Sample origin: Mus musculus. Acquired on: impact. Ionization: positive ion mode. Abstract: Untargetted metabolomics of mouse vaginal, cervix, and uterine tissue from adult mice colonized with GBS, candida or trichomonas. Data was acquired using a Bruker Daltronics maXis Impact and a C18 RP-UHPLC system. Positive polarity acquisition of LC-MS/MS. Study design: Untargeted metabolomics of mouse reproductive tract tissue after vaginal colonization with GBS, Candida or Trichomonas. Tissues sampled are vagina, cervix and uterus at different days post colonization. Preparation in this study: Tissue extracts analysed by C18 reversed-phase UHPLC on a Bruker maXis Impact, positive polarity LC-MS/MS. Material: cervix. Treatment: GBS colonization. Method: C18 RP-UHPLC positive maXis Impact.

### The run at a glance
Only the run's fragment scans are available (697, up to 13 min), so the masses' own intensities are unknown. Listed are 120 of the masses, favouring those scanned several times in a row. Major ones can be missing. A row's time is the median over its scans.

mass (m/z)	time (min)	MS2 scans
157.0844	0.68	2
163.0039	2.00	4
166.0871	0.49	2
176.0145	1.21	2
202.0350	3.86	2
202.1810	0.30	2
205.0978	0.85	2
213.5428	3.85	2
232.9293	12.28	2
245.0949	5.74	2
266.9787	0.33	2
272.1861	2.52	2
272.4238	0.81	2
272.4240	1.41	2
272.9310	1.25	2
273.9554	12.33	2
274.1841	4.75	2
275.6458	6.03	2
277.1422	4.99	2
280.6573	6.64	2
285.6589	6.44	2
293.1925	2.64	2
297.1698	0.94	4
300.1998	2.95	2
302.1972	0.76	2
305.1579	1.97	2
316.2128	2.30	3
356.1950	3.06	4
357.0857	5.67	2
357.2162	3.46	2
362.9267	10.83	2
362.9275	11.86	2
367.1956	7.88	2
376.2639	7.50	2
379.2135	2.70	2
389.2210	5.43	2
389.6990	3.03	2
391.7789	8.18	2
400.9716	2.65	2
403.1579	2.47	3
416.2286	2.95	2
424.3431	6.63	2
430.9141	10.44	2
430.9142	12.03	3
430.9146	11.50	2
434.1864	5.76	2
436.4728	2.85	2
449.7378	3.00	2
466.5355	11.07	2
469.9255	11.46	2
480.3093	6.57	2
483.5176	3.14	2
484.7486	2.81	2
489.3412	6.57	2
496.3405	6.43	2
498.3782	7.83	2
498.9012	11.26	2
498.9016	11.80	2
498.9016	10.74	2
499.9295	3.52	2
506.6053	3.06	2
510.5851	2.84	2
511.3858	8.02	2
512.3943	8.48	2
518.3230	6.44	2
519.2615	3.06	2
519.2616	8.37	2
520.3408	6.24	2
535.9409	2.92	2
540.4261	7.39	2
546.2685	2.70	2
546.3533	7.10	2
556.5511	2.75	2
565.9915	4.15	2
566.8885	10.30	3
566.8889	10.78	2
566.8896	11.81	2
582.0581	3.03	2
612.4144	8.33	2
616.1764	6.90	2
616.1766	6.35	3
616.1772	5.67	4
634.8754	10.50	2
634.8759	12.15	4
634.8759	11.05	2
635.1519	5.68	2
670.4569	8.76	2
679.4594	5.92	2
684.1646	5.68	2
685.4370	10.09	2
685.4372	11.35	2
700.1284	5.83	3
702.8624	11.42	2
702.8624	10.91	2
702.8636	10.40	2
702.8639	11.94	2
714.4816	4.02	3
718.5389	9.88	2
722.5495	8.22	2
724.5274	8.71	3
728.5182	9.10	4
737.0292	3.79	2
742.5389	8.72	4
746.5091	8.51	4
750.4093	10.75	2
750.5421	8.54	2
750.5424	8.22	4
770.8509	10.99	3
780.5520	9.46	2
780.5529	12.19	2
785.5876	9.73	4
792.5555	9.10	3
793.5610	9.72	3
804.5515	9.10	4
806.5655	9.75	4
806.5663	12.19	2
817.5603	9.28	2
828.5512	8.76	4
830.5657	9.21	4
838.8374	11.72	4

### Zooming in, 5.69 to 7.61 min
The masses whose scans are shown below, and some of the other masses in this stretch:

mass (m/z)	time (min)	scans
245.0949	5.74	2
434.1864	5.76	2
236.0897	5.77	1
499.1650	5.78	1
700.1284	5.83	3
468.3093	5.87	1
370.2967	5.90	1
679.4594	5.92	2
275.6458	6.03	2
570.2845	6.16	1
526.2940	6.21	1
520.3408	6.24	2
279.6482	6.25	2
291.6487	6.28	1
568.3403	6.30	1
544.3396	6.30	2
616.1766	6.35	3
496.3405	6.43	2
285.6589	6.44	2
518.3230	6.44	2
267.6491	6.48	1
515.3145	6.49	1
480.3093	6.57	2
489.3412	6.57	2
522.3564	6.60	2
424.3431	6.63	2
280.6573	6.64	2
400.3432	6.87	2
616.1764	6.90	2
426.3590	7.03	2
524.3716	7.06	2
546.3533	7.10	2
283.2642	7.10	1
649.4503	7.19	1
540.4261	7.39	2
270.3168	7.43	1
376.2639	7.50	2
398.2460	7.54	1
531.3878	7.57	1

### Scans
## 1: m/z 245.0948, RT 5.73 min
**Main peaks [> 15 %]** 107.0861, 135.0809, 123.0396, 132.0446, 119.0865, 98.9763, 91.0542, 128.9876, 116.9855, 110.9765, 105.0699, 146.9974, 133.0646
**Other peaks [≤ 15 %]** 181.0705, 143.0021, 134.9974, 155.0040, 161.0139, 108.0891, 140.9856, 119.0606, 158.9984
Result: Small ions: 119.0865 C9H11+, 107.0861 C8H11+, 105.0699 C8H9+, 91.0542 C7H7+. Often a marker: 91.0542 (benzyl or tropylium); isomers are possible.

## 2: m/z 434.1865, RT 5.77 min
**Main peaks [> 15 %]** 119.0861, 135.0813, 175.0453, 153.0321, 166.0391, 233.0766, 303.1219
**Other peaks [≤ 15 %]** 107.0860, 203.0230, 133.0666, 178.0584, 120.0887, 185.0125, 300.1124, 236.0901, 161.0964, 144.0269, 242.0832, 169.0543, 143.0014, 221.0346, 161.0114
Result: Small ions: 119.0861 C9H11+, 107.0860 C8H11+.

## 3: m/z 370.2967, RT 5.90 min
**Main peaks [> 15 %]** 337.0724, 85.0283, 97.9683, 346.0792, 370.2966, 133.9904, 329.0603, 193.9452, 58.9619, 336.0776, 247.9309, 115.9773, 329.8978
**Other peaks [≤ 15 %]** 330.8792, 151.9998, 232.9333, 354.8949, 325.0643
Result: Ion formula C21H40NO4+; adduct and structure open. Much of the strong signal is not assigned to this ion.

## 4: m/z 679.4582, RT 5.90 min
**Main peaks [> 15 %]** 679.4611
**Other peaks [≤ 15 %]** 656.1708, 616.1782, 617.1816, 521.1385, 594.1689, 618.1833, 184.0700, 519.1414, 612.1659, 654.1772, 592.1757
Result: Best ion formula, uncertain: C33H68NaO12+. This ion alone may not settle the call.

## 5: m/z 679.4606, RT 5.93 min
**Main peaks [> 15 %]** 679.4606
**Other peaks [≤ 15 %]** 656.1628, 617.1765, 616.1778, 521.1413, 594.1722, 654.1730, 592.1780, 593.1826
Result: Best ion formula, uncertain: C33H68NaO12+. This ion alone may not settle the call.

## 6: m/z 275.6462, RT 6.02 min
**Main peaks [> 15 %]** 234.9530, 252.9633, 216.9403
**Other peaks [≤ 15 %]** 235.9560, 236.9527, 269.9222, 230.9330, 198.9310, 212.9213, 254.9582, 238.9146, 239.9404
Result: Likely inorganic or metal-containing ion.

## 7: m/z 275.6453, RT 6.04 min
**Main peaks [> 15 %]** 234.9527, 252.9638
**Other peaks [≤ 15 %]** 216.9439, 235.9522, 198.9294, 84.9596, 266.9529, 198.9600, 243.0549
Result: Likely inorganic or metal-containing ion.

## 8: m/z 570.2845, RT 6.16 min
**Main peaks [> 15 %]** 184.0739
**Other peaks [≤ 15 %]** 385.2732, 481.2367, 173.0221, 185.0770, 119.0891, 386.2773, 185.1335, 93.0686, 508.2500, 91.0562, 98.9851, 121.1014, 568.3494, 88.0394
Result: A weak lead: LPS 22:6, C28H44NO9P, [M+H]+.
Peak formulas, by exact mass:
481.2367 C25H38O7P+
184.0739 C5H15NO4P+
173.0221 C3H10O6P+

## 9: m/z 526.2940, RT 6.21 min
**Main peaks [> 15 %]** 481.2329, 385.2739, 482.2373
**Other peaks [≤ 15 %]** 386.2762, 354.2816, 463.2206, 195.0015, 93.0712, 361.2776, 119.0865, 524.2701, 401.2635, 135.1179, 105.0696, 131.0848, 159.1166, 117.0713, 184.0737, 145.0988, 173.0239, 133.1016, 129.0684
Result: Best ion formula, uncertain: C27H45NO7P+.

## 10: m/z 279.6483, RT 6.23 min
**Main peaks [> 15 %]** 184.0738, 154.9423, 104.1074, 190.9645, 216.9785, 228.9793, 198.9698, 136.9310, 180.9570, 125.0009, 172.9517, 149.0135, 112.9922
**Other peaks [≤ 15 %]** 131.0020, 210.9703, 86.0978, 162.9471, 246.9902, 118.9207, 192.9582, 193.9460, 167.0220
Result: Not annotated.

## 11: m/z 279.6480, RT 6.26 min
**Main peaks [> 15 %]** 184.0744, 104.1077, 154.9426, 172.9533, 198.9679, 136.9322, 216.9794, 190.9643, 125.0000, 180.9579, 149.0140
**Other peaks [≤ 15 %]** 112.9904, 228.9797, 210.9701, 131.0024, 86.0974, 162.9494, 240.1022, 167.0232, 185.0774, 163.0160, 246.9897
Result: Unknown.

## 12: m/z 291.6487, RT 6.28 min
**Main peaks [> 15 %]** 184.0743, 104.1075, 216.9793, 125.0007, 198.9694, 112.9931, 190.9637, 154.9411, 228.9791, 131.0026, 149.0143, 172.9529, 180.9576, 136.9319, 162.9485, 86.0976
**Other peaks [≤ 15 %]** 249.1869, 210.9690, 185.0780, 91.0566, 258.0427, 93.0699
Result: Small ions: 86.0976 C5H12N+.

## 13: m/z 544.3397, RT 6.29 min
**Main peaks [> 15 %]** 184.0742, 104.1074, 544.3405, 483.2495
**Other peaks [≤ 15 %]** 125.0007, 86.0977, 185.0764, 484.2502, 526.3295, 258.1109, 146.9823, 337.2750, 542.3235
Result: Likely the lipid LPC 20:4 (C28H50NO7P, [M+H]+).
Peak formulas, by exact mass:
544.3405 C28H51NO7P+ precursor
526.3295 C28H49NO6P+
184.0742 C5H15NO4P+
125.0007 C2H6O4P+
104.1074 C5H14NO+
86.0977 C5H12N+

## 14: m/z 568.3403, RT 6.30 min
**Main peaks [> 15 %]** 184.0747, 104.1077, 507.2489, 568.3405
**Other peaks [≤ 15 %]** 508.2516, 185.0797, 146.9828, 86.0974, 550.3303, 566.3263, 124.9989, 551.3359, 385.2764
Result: Likely the lipid LPC 22:6 (C30H50NO7P, [M+H]+).
Peak formulas, by exact mass:
568.3405 C30H51NO7P+ precursor
550.3303 C30H49NO6P+
184.0747 C5H15NO4P+
104.1077 C5H14NO+
86.0974 C5H12N+

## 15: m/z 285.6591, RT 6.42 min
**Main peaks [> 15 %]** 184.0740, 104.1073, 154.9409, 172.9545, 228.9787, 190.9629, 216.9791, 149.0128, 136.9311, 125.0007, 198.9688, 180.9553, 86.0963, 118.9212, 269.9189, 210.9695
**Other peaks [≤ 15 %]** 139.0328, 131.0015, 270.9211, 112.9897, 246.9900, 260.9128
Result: Likely inorganic or metal-containing ion. This scan alone may not settle the call.

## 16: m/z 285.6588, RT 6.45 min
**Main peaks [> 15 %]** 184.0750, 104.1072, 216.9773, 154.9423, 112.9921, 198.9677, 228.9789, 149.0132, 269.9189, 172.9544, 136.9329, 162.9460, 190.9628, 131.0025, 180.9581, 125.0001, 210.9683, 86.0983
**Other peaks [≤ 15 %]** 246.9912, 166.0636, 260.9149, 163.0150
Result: Likely inorganic or metal-containing ion. This scan alone may not settle the call.

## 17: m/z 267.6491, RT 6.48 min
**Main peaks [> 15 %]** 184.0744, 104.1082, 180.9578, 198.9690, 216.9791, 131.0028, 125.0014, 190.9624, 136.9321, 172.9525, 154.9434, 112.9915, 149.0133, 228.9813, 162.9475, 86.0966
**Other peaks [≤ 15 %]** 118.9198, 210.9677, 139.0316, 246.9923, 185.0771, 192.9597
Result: No annotation.

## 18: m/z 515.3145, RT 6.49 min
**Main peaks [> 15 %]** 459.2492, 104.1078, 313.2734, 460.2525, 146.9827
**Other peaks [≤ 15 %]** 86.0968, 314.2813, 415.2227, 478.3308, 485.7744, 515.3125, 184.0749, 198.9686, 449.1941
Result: Small ions: 104.1078 C5H14NO+, 86.0968 C5H12N+. Often a marker: 104.1078 (choline); isomers are possible.

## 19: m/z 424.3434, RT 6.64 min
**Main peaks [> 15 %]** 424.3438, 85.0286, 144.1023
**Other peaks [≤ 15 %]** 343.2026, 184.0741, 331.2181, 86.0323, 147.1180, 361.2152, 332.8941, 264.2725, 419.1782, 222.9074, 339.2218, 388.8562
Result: Ion formula C25H46NO4+; adduct and structure open. This scan alone may not settle the call.
Peak formulas, by exact mass:
424.3438 C25H46NO4+ precursor
147.1180 C11H15+
144.1023 C7H14NO2+
85.0286 C4H5O2+

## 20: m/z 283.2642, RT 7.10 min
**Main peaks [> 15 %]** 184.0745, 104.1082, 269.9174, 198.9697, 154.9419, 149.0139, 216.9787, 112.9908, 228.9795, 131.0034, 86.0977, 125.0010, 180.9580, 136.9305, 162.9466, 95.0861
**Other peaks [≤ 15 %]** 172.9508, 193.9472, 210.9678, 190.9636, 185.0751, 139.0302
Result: Small ions: 95.0861 C7H11+.

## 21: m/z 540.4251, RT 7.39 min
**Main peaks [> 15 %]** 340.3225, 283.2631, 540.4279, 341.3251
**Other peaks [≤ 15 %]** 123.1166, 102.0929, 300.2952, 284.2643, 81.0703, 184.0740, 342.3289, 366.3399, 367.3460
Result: Likely formula C31H57NO6 ([M+H]+, ion C31H58NO6+).
Possible structures for C31H57NO6 [M+H]+ (probability):
CCCCCCCCCCCCCCCC(=O)OCCN1C(C)(C)CC(OC(=O)CCC(=O)O)CC1(C)C (in silico) (0.23)
not listed (0.77)
Peak formulas, by exact mass:
540.4279 C31H58NO6+ precursor
340.3225 C21H42NO2+
283.2631 C18H35O2+
123.1166 C9H15+

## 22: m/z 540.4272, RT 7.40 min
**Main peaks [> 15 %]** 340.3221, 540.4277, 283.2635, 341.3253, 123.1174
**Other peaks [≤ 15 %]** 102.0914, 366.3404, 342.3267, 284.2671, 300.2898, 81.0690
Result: Likely formula C31H57NO6 ([M+H]+, ion C31H58NO6+).
Possible structures for C31H57NO6 [M+H]+ (probability):
CCCCCCCCCCCCCCCC(=O)OCCN1C(C)(C)CC(OC(=O)CCC(=O)O)CC1(C)C (in silico) (0.23)
not listed (0.77)
Peak formulas, by exact mass:
540.4277 C31H58NO6+ precursor
366.3404 C23H44NO2+
340.3221 C21H42NO2+
283.2635 C18H35O2+
123.1174 C9H15+
102.0914 C5H12NO+

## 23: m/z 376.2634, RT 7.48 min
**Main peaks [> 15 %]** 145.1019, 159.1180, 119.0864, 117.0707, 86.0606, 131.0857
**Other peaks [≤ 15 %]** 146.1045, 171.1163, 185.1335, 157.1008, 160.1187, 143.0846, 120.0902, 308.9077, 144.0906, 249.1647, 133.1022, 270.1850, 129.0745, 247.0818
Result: Best ion formula, uncertain: C26H34NO+.
Peak formulas, by exact mass:
249.1647 C19H21+
185.1335 C14H17+
159.1180 C12H15+
157.1008 C12H13+
145.1019 C11H13+
133.1022 C10H13+
131.0857 C10H11+
119.0864 C9H11+
117.0707 C9H9+
86.0606 C4H8NO+

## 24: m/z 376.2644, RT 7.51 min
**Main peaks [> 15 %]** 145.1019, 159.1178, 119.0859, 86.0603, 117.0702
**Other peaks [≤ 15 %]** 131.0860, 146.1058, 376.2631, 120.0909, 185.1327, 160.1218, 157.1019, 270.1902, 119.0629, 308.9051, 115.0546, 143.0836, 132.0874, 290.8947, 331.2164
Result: Best ion formula, uncertain: C26H34NO+.
Peak formulas, by exact mass:
376.2631 C26H34NO+ precursor
185.1327 C14H17+
159.1178 C12H15+
145.1019 C11H13+
131.0860 C10H11+
119.0859 C9H11+
117.0702 C9H9+
86.0603 C4H8NO+

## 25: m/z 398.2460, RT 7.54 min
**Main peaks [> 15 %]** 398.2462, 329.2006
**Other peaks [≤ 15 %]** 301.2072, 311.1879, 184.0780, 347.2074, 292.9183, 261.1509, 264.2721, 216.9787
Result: Ion formula C26H33NNaO+; adduct and structure open. This ion alone may not settle the call.

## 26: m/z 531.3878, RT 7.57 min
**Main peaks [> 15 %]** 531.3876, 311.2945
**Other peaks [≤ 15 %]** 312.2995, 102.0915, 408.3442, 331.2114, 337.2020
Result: Likely formula C27H56O8 ([M+Na]+, ion C27H56NaO8+). This ion alone may not settle the call.
Peak formulas, by exact mass:
531.3876 C27H56NaO8+ precursor
331.2114 C15H32NaO6+
311.2945 C20H39O2+

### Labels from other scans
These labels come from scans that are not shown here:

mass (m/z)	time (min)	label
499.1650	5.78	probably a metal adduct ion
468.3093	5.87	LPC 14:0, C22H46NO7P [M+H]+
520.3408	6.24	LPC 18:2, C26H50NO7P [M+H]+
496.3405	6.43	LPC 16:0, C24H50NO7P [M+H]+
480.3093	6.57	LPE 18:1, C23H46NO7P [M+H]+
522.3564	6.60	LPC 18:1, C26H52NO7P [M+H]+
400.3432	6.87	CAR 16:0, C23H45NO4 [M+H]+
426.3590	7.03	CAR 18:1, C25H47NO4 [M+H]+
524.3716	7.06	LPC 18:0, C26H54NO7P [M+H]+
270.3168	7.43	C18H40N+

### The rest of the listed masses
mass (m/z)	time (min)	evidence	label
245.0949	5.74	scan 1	no label
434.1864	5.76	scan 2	no label
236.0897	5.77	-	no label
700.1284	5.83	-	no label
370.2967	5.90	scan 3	probably C21H40NO4+ (the spectrum may be mixed)
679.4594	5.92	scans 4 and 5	tentatively C33H68NaO12+
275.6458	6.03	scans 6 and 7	probably an inorganic or metal-containing ion
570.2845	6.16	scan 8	tentatively LPS 22:6, C28H44NO9P [M+H]+
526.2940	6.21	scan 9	tentatively C27H45NO7P+
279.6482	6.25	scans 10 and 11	no label
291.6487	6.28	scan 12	no label
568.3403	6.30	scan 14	likely LPC 22:6, C30H50NO7P [M+H]+
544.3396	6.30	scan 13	likely LPC 20:4, C28H50NO7P [M+H]+
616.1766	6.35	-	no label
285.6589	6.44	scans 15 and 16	probably an inorganic or metal-containing ion
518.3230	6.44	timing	probably [M+Na]+ of the molecule that gives 496.3405 (LPC 16:0)
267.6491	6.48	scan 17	no label
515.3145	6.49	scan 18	no label
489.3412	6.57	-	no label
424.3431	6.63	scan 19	probably C25H46NO4+
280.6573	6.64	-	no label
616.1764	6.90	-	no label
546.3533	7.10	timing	probably [M+Na]+ of the molecule that gives 524.3716 (LPC 18:0)
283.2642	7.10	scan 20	no label
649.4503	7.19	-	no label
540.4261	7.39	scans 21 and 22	probably C31H57NO6 [M+H]+
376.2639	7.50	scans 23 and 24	tentatively C26H34NO+
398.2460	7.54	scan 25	probably C26H33NNaO+
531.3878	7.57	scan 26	probably C27H56O8 [M+Na]+

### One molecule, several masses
- At 6.43 min, 2 masses probably come from one molecule, LPC 16:0 (C24H50NO7P): 496.3405 [M+H]+ and 518.3230 [M+Na]+.
- At 7.06 min, 2 masses probably come from one molecule, LPC 18:0 (C26H54NO7P): 524.3716 [M+H]+ and 546.3533 [M+Na]+.